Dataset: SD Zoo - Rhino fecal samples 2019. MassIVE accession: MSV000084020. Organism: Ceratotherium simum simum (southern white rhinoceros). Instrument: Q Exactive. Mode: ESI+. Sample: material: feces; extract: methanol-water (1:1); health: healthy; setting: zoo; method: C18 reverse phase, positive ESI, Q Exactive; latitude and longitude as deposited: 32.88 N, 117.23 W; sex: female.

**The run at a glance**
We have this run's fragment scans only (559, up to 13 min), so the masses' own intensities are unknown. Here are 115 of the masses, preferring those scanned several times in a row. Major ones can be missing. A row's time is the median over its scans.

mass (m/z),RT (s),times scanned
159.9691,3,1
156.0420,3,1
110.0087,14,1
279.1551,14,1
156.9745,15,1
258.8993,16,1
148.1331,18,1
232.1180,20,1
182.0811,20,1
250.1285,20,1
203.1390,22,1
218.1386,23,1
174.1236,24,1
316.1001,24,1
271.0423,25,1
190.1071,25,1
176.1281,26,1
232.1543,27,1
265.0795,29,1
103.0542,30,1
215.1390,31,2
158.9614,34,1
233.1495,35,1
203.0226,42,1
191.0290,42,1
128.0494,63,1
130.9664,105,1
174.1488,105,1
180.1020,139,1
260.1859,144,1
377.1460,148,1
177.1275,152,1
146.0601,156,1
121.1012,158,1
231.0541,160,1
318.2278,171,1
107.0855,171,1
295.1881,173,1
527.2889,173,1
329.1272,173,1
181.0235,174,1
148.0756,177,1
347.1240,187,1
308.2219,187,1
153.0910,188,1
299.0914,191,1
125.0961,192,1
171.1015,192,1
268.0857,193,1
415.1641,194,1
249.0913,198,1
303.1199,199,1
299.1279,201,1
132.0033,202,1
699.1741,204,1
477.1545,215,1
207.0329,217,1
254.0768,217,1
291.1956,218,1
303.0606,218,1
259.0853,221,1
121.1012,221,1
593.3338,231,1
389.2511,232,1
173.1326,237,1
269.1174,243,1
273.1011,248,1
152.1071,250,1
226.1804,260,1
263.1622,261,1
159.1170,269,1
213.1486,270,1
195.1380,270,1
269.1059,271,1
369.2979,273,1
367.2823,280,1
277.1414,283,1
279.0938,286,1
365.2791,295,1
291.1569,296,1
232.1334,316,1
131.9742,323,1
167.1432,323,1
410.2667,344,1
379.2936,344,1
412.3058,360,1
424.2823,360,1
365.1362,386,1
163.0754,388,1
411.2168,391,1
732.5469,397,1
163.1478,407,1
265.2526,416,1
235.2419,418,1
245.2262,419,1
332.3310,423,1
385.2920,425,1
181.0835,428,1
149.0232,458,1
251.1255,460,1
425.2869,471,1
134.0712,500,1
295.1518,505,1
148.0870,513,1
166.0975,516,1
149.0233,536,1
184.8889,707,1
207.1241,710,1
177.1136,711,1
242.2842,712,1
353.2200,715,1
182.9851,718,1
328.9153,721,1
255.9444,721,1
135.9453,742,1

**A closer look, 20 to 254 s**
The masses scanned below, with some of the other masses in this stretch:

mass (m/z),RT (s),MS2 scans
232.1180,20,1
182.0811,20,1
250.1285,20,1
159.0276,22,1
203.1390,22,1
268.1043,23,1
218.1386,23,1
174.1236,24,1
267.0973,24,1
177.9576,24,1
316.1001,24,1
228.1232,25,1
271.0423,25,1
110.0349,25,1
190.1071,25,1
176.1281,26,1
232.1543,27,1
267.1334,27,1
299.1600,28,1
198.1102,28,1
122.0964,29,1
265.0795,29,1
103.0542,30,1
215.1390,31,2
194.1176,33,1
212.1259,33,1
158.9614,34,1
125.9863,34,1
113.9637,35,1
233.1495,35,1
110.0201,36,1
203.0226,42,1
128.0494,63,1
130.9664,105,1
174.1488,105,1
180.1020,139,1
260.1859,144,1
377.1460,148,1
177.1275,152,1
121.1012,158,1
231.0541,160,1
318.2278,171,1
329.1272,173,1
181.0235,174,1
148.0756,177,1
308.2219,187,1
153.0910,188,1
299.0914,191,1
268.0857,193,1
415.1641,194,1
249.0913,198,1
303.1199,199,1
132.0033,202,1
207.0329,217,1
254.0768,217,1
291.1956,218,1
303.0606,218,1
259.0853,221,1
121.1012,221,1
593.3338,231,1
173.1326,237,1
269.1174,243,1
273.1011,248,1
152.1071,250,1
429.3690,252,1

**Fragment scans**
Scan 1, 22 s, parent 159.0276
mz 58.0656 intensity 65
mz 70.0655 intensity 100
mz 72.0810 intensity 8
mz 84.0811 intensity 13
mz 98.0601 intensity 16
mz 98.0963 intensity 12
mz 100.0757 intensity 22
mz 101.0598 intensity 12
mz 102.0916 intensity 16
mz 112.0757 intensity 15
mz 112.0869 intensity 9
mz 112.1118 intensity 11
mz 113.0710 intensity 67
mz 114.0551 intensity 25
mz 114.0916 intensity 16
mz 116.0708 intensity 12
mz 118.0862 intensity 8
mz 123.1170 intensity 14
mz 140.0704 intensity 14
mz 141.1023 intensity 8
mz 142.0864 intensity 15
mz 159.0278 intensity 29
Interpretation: Ion formula C5H4N4NaO+; adduct and structure open. This ion alone may not settle the call.

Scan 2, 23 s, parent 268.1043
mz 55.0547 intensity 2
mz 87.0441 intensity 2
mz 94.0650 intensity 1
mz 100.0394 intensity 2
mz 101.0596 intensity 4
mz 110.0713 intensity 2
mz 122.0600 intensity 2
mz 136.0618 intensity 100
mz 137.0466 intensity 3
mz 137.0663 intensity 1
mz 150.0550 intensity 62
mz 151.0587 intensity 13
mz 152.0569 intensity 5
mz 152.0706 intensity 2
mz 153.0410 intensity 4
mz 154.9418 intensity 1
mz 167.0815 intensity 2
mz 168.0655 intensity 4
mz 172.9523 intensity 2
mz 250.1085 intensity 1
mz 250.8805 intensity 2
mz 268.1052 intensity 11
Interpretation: Likely Adenosine, Nc1ncnc2c1ncn2C1OC(CO)C(O)C1O (C10H13N5O4, [M+H]+). (p = 0.76). Class: Purine nucleosides.
Ranked candidates for C10H13N5O4 [M+H]+: Adenosine, Nc1ncnc2c1ncn2C1OC(CO)C(O)C1O (0.76); other (0.24)
Annotated peaks: 136.0618 = C5H6N5+ protonated adenine; 150.0550 = C8H8NO2+; 153.0410 = C5H5N4O2+; 168.0655 = C8H10NO3+; 268.1052 = precursor

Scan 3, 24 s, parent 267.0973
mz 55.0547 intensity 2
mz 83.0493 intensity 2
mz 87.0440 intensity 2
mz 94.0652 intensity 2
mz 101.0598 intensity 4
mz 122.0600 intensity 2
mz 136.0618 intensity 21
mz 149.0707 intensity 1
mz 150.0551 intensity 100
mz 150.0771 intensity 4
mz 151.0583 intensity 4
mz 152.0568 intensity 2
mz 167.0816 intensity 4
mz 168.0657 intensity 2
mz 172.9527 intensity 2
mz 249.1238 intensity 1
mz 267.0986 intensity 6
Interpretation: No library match. Candidate ion formulas, none certain: C12H15N2O5+, score 0.75. Top candidate: [M+H]+ of C12H14N2O5. Assuming C12H15N2O5+: assigned product ions: 167.0816 C8H11N2O2+, 150.0551 C8H8NO2+.

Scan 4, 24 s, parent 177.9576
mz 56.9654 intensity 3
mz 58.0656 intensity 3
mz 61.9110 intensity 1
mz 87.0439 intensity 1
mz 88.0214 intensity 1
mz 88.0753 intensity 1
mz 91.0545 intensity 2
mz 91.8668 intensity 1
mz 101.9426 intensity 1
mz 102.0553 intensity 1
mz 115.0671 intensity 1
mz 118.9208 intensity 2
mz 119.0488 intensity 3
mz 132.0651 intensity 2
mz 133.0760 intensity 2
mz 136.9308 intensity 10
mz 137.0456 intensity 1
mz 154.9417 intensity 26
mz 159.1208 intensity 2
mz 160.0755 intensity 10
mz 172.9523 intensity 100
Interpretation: Likely inorganic or metal-containing ion. (p = 0.80)

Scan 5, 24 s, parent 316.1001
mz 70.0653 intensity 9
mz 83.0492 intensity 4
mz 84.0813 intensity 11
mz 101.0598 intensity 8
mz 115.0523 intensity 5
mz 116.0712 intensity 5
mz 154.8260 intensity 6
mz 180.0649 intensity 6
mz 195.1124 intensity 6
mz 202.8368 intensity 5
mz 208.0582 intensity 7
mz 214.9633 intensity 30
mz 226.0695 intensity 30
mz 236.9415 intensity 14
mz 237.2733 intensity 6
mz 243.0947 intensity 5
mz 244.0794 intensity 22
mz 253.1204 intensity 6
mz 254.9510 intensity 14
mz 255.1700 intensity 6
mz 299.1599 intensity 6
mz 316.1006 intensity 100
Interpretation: [M+Na]+ of C11H19NO8; best candidate, uncertain: N-Acetylmuramic Acid, CC(=O)NC1C(O)OC(CO)C(O)C1OC(C)C(=O)O. (p = 0.55). Class: Organooxygen compounds.
Ranked candidates for C11H19NO8 [M+Na]+: N-Acetylmuramic Acid, CC(=O)NC1C(O)OC(CO)C(O)C1OC(C)C(=O)O (0.73); CC(=O)NC1C(O)OC(CO)C(O)C1OCCC(=O)O (0.04); CC(=O)NC(C=O)C(OCCC(=O)O)C(O)C(O)CO (0.03); other (0.20)
Annotated peaks: 70.0653 = C4H8N+; 83.0492 = C5H7O+; 84.0813 = C5H10N+; 101.0598 = C5H9O2+; 116.0712 = C5H10NO2+; 180.0649 = C9H10NO3+; 208.0582 = C8H11NNaO4+; 226.0695 = C8H13NNaO5+; 244.0794 = C8H15NNaO6+; 316.1006 = precursor

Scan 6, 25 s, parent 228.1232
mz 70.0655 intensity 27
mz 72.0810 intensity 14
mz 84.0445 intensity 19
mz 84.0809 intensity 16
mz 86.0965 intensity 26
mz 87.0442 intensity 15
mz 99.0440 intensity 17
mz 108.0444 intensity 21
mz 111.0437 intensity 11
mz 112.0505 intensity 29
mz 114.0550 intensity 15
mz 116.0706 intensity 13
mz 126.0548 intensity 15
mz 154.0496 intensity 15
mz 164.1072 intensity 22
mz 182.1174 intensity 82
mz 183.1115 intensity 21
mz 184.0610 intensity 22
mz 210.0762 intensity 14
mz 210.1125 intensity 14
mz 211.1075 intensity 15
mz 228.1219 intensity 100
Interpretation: C11H18NO4+; most likely C11H17NO4 as [M+H]+. No structure assigned. (p = 0.82).
Ranked candidates for C11H17NO4 [M+H]+: CC(C)C(NCc1ccc(CO)o1)C(=O)O (0.08); CCC(C)C(NC(=O)C=CC(C)=O)C(=O)O (in silico) (0.05); other (0.87)
Annotated peaks: 70.0655 = C4H8N+; 72.0810 = C4H10N+; 84.0445 = C4H6NO+; 84.0809 = C5H10N+; 86.0965 = C5H12N+; 87.0442 = C4H7O2+; 99.0440 = C5H7O2+; 108.0444 = C6H6NO+; 111.0437 = C6H7O2+; 114.0550 = C5H8NO2+; 116.0706 = C5H10NO2+; 126.0548 = C6H8NO2+; 154.0496 = C7H8NO3+; 164.1072 = C10H14NO+; 182.1174 = C10H16NO2+; 184.0610 = C8H10NO4+; 210.1125 = C11H16NO3+; 228.1219 = precursor

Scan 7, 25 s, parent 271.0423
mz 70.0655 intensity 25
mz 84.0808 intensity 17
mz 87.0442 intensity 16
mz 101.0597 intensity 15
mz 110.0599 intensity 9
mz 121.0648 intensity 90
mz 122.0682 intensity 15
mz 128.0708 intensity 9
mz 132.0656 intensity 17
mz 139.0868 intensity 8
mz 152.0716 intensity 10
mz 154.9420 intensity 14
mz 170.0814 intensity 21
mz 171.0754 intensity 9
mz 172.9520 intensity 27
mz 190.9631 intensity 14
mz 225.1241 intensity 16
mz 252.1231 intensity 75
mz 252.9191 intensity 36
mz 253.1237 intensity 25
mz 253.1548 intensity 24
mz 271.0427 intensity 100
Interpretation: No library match. No confident formula. Fragments with one fitting formula: 101.0597 C5H9O2+, 87.0442 C4H7O2+, 70.0655 C4H8N+.

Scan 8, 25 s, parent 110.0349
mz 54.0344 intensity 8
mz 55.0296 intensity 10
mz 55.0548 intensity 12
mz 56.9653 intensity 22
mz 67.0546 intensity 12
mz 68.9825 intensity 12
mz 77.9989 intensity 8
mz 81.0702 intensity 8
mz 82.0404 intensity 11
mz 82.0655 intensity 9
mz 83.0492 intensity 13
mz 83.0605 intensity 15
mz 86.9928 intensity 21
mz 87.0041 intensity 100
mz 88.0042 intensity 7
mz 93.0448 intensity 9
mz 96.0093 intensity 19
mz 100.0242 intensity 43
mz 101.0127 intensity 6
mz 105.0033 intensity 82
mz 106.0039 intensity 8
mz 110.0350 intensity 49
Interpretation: Ion formula C4H4N3O+; adduct and structure open. Possibly formed in the source. Much of the strong signal is not assigned to this ion.

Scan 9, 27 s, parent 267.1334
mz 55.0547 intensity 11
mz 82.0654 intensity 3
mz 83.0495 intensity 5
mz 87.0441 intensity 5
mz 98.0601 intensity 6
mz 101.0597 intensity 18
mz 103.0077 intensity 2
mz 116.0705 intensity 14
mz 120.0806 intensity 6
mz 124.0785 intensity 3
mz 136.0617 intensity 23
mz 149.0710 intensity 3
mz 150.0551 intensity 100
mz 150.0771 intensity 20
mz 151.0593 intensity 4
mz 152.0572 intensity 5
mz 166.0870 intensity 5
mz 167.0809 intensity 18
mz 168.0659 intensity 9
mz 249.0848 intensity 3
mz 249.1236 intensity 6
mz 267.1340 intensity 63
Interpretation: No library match. Candidate ion formulas, none certain: C13H19N2O4+, score 0.34. Fragments with one fitting formula: 168.0659 C8H10NO3+, 150.0771 C6H8N5+, 136.0617 C5H6N5+, 120.0806 C8H10N+, 116.0705 C5H10NO2+, 101.0597 C5H9O2+, 98.0601 C5H8NO+, 87.0441 C4H7O2+, 83.0495 C5H7O+, 55.0547 C4H7+.

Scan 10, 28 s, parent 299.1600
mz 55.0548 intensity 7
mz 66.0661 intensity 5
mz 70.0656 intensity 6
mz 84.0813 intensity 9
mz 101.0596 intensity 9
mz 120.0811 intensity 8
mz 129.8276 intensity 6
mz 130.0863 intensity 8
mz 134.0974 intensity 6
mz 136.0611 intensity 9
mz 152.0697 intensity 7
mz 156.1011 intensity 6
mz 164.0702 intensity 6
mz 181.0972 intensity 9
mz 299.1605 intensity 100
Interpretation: Ion formula probably C14H23N2O5+. A better scan would help confirm this. (p = 0.89).
Annotated peaks: 55.0548 = C4H7+; 70.0656 = C4H8N+; 84.0813 = C5H10N+; 101.0596 = C5H9O2+; 120.0811 = C8H10N+; 130.0863 = C6H12NO2+; 134.0974 = C9H12N+; 136.0611 = C4H10NO4+; 164.0702 = C9H10NO2+; 181.0972 = C9H13N2O2+; 299.1605 = precursor

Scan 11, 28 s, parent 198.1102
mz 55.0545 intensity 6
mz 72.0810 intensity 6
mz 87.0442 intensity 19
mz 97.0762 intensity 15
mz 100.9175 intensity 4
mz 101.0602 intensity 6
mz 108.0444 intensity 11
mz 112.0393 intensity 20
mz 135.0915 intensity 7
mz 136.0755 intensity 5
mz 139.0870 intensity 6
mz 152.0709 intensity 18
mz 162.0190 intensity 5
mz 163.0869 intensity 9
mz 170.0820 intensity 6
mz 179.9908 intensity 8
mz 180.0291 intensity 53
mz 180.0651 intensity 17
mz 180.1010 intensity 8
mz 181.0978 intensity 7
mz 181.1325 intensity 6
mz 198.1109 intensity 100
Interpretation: Ion formula C8H17NNaO3+; adduct and structure open. This ion alone may not settle the call.

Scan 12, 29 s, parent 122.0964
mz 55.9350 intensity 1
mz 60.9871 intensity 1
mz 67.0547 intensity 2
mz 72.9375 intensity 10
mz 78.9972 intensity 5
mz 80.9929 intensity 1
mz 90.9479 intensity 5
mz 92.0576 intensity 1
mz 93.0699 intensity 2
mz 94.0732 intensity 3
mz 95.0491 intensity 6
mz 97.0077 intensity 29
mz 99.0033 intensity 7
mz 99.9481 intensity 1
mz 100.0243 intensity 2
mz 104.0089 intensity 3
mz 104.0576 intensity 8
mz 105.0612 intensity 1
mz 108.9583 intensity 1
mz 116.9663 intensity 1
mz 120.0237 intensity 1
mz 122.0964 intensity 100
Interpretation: Ion formula probably C8H12N+. A better scan would help confirm this.

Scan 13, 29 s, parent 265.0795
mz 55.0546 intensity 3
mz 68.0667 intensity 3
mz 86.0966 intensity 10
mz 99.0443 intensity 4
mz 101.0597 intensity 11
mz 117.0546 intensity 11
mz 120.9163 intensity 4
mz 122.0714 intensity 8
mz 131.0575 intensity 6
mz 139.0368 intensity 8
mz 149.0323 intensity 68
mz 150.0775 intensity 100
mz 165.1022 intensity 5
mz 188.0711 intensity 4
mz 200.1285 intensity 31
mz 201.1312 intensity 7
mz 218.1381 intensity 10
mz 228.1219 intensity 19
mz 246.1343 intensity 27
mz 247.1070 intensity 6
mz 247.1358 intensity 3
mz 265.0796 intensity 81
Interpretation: Ion formula C10H14N2NaO5+; adduct and structure open.

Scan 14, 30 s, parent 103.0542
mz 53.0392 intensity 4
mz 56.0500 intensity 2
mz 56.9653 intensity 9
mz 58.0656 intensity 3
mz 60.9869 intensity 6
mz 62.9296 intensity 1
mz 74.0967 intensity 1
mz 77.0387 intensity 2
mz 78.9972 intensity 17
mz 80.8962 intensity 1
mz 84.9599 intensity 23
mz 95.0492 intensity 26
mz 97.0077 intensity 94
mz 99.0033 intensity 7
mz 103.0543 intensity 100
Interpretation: Ion formula C8H7+; adduct and structure open. Possibly formed in the source. Much of the strong signal is not assigned to this ion.

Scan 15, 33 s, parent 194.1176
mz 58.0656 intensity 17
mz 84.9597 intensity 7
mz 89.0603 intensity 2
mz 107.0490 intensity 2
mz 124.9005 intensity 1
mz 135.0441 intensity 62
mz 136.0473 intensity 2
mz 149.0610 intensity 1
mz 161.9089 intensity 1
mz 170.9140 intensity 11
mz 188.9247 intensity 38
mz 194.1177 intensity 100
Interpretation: [M]+ of C11H16NO2; best candidate, uncertain: (4-carboxyphenyl)methyl-trimethylazanium, C[N+](C)(C)Cc1ccc(C(=O)O)cc1. (p = 0.67). Class: Benzene and substituted derivatives.
Ranked candidates for C11H16NO2 [M]+: (4-carboxyphenyl)methyl-trimethylazanium, C[N+](C)(C)Cc1ccc(C(=O)O)cc1 (0.67); (3-carboxyphenyl)methyl-trimethylazanium, C[N+](C)(C)Cc1cccc(C(=O)O)c1 (0.03); other (0.30)
Annotated peaks: 58.0656 = C3H8N+; 135.0441 = C8H7O2+; 194.1177 = precursor

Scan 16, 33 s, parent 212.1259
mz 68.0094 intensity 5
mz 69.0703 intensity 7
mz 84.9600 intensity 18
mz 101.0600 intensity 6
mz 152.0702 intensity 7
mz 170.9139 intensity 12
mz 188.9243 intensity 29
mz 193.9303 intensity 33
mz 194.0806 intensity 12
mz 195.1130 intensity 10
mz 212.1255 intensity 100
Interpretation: Ion formula probably C9H19NNaO3+. This ion alone may not settle the call.

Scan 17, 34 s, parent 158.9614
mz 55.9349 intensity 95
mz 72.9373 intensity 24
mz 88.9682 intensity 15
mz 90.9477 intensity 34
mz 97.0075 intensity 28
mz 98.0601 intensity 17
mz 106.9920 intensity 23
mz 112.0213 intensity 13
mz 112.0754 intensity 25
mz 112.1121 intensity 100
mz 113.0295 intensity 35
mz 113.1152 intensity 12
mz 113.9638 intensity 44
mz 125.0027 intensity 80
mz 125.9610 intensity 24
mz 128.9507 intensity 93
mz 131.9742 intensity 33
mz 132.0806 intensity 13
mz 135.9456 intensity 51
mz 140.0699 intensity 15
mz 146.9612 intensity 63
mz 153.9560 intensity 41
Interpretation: Likely salt cluster ion. (p = 0.97)

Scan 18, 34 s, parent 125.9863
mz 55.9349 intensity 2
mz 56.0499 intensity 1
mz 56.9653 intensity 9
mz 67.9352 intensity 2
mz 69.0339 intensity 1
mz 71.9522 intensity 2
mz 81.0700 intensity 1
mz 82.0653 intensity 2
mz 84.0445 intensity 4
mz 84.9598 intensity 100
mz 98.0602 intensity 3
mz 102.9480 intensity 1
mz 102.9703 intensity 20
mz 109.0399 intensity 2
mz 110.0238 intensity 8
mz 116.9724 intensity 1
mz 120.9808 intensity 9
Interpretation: Probably not a sample metabolite as such: calcium adduct ion, CaC3H4NO2+. (p = 0.65)

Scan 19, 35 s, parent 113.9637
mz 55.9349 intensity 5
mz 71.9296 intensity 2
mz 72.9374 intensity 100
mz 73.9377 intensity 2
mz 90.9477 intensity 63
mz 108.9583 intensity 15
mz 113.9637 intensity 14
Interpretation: Probably not a sample metabolite as such: iron adduct ion, FeC2H4NO+. (p = 0.97)

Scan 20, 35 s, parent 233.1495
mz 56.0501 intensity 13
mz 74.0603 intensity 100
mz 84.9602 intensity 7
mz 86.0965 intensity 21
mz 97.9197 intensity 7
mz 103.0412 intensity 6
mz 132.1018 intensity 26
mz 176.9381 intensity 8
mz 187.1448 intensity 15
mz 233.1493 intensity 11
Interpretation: C10H21N2O4+; most likely C10H20N2O4 as [M+H]+. No structure assigned. (p = 0.97). Class: Carboxylic acids and derivatives.
Annotated peaks: 56.0501 = C3H6N+; 74.0603 = C3H8NO+; 86.0965 = C5H12N+; 132.1018 = C6H14NO2+; 187.1448 = C9H19N2O2+; 233.1493 = precursor

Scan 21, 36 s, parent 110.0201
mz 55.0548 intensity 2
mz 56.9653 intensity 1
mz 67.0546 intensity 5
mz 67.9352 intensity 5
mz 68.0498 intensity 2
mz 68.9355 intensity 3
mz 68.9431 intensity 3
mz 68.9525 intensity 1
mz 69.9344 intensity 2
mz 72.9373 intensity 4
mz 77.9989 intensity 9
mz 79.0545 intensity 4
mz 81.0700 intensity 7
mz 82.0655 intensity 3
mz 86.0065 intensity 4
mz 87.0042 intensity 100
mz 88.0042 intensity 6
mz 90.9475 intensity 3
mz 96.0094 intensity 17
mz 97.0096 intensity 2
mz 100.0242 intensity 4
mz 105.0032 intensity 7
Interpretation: Likely inorganic or metal-containing ion. A better scan would help confirm this. (p = 0.89)

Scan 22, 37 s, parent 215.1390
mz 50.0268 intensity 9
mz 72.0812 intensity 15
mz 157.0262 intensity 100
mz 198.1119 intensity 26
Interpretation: Ion formula probably C10H19N2O3+. Much of the strong signal is not assigned to this ion.

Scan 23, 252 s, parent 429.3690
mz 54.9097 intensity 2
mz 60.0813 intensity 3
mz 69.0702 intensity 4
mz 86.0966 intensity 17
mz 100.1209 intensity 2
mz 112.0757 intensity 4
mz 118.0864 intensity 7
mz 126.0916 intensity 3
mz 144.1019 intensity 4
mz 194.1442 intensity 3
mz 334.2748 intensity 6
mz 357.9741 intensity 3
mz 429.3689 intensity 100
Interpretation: Ion formula probably C24H49N2O4+. (p = 0.65).
Annotated peaks: 60.0813 = C3H10N+; 69.0702 = C5H9+; 86.0966 = C5H12N+; 112.0757 = C6H10NO+; 118.0864 = C5H12NO2+; 126.0916 = C7H12NO+; 144.1019 = C7H14NO2+; 334.2748 = C21H36NO2+; 429.3689 = precursor

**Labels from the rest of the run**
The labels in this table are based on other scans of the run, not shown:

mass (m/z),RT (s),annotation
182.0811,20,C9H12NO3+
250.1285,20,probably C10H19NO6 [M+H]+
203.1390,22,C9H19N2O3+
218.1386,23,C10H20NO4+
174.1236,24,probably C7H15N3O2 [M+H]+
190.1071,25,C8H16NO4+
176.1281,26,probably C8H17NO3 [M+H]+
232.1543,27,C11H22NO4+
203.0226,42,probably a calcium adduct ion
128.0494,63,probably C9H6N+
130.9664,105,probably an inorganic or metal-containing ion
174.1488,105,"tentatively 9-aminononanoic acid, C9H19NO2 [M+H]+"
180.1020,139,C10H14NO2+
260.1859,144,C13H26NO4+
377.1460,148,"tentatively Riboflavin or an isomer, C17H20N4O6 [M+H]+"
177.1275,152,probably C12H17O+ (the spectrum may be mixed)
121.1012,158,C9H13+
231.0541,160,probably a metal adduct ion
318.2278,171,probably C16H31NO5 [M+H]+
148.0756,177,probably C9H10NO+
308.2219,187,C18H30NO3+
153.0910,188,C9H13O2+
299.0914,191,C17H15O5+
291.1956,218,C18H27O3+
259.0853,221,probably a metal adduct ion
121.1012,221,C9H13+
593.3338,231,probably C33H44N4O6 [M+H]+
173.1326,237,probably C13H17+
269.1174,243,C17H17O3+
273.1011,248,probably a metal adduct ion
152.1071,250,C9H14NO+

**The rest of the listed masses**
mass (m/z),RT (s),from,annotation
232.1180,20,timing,probably [M+H-H2O]+ of the molecule that gives 250.1285 (C10H19NO6)
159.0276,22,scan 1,probably C5H4N4NaO+
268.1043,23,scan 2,"likely Adenosine, C10H13N5O4 [M+H]+"
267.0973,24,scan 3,not assigned
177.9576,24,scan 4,probably an inorganic or metal-containing ion
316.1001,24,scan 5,"tentatively N-Acetylmuramic Acid, C11H19NO8 [M+Na]+"
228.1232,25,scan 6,probably C11H17NO4 [M+H]+
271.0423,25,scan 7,not assigned
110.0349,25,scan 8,probably C4H4N3O+ (the spectrum may be mixed)
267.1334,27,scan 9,not assigned
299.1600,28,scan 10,tentatively C14H23N2O5+
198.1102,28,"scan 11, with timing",probably [M+Na]+ of the molecule that gives 176.1281 (C8H17NO3)
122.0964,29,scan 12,tentatively C8H12N+
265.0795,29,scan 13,probably C10H14N2NaO5+
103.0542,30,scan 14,probably C8H7+ (the spectrum may be mixed)
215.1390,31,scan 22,tentatively C10H19N2O3+ (the spectrum may be mixed)
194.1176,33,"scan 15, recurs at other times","tentatively (4-carboxyphenyl)methyl-trimethylazanium, C11H16NO2 [M]+, usually a lab contaminant (perhaps background, or a peak's tail)"
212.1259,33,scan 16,tentatively C9H19NNaO3+
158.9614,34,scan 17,probably a salt cluster ion
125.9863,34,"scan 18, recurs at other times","probably a calcium adduct ion (perhaps background, or a peak's tail)"
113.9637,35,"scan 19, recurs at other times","probably an iron adduct ion (perhaps background, or a peak's tail)"
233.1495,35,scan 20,probably C10H20N2O4 [M+H]+
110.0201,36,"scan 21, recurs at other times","probably an inorganic or metal-containing ion (perhaps background, or a peak's tail)"
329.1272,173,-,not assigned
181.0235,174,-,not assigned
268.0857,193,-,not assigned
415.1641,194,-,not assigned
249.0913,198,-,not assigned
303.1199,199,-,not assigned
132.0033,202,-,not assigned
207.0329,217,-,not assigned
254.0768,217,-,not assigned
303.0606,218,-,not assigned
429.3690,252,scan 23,tentatively C24H49N2O4+

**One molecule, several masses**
- At 20 s, 2 masses probably come from one molecule, C10H19NO6: 250.1285 [M+H]+ and 232.1180 [M+H-H2O]+.
- At 26 s, 2 masses probably come from one molecule, C8H17NO3: 176.1281 [M+H]+ and 198.1102 [M+Na]+.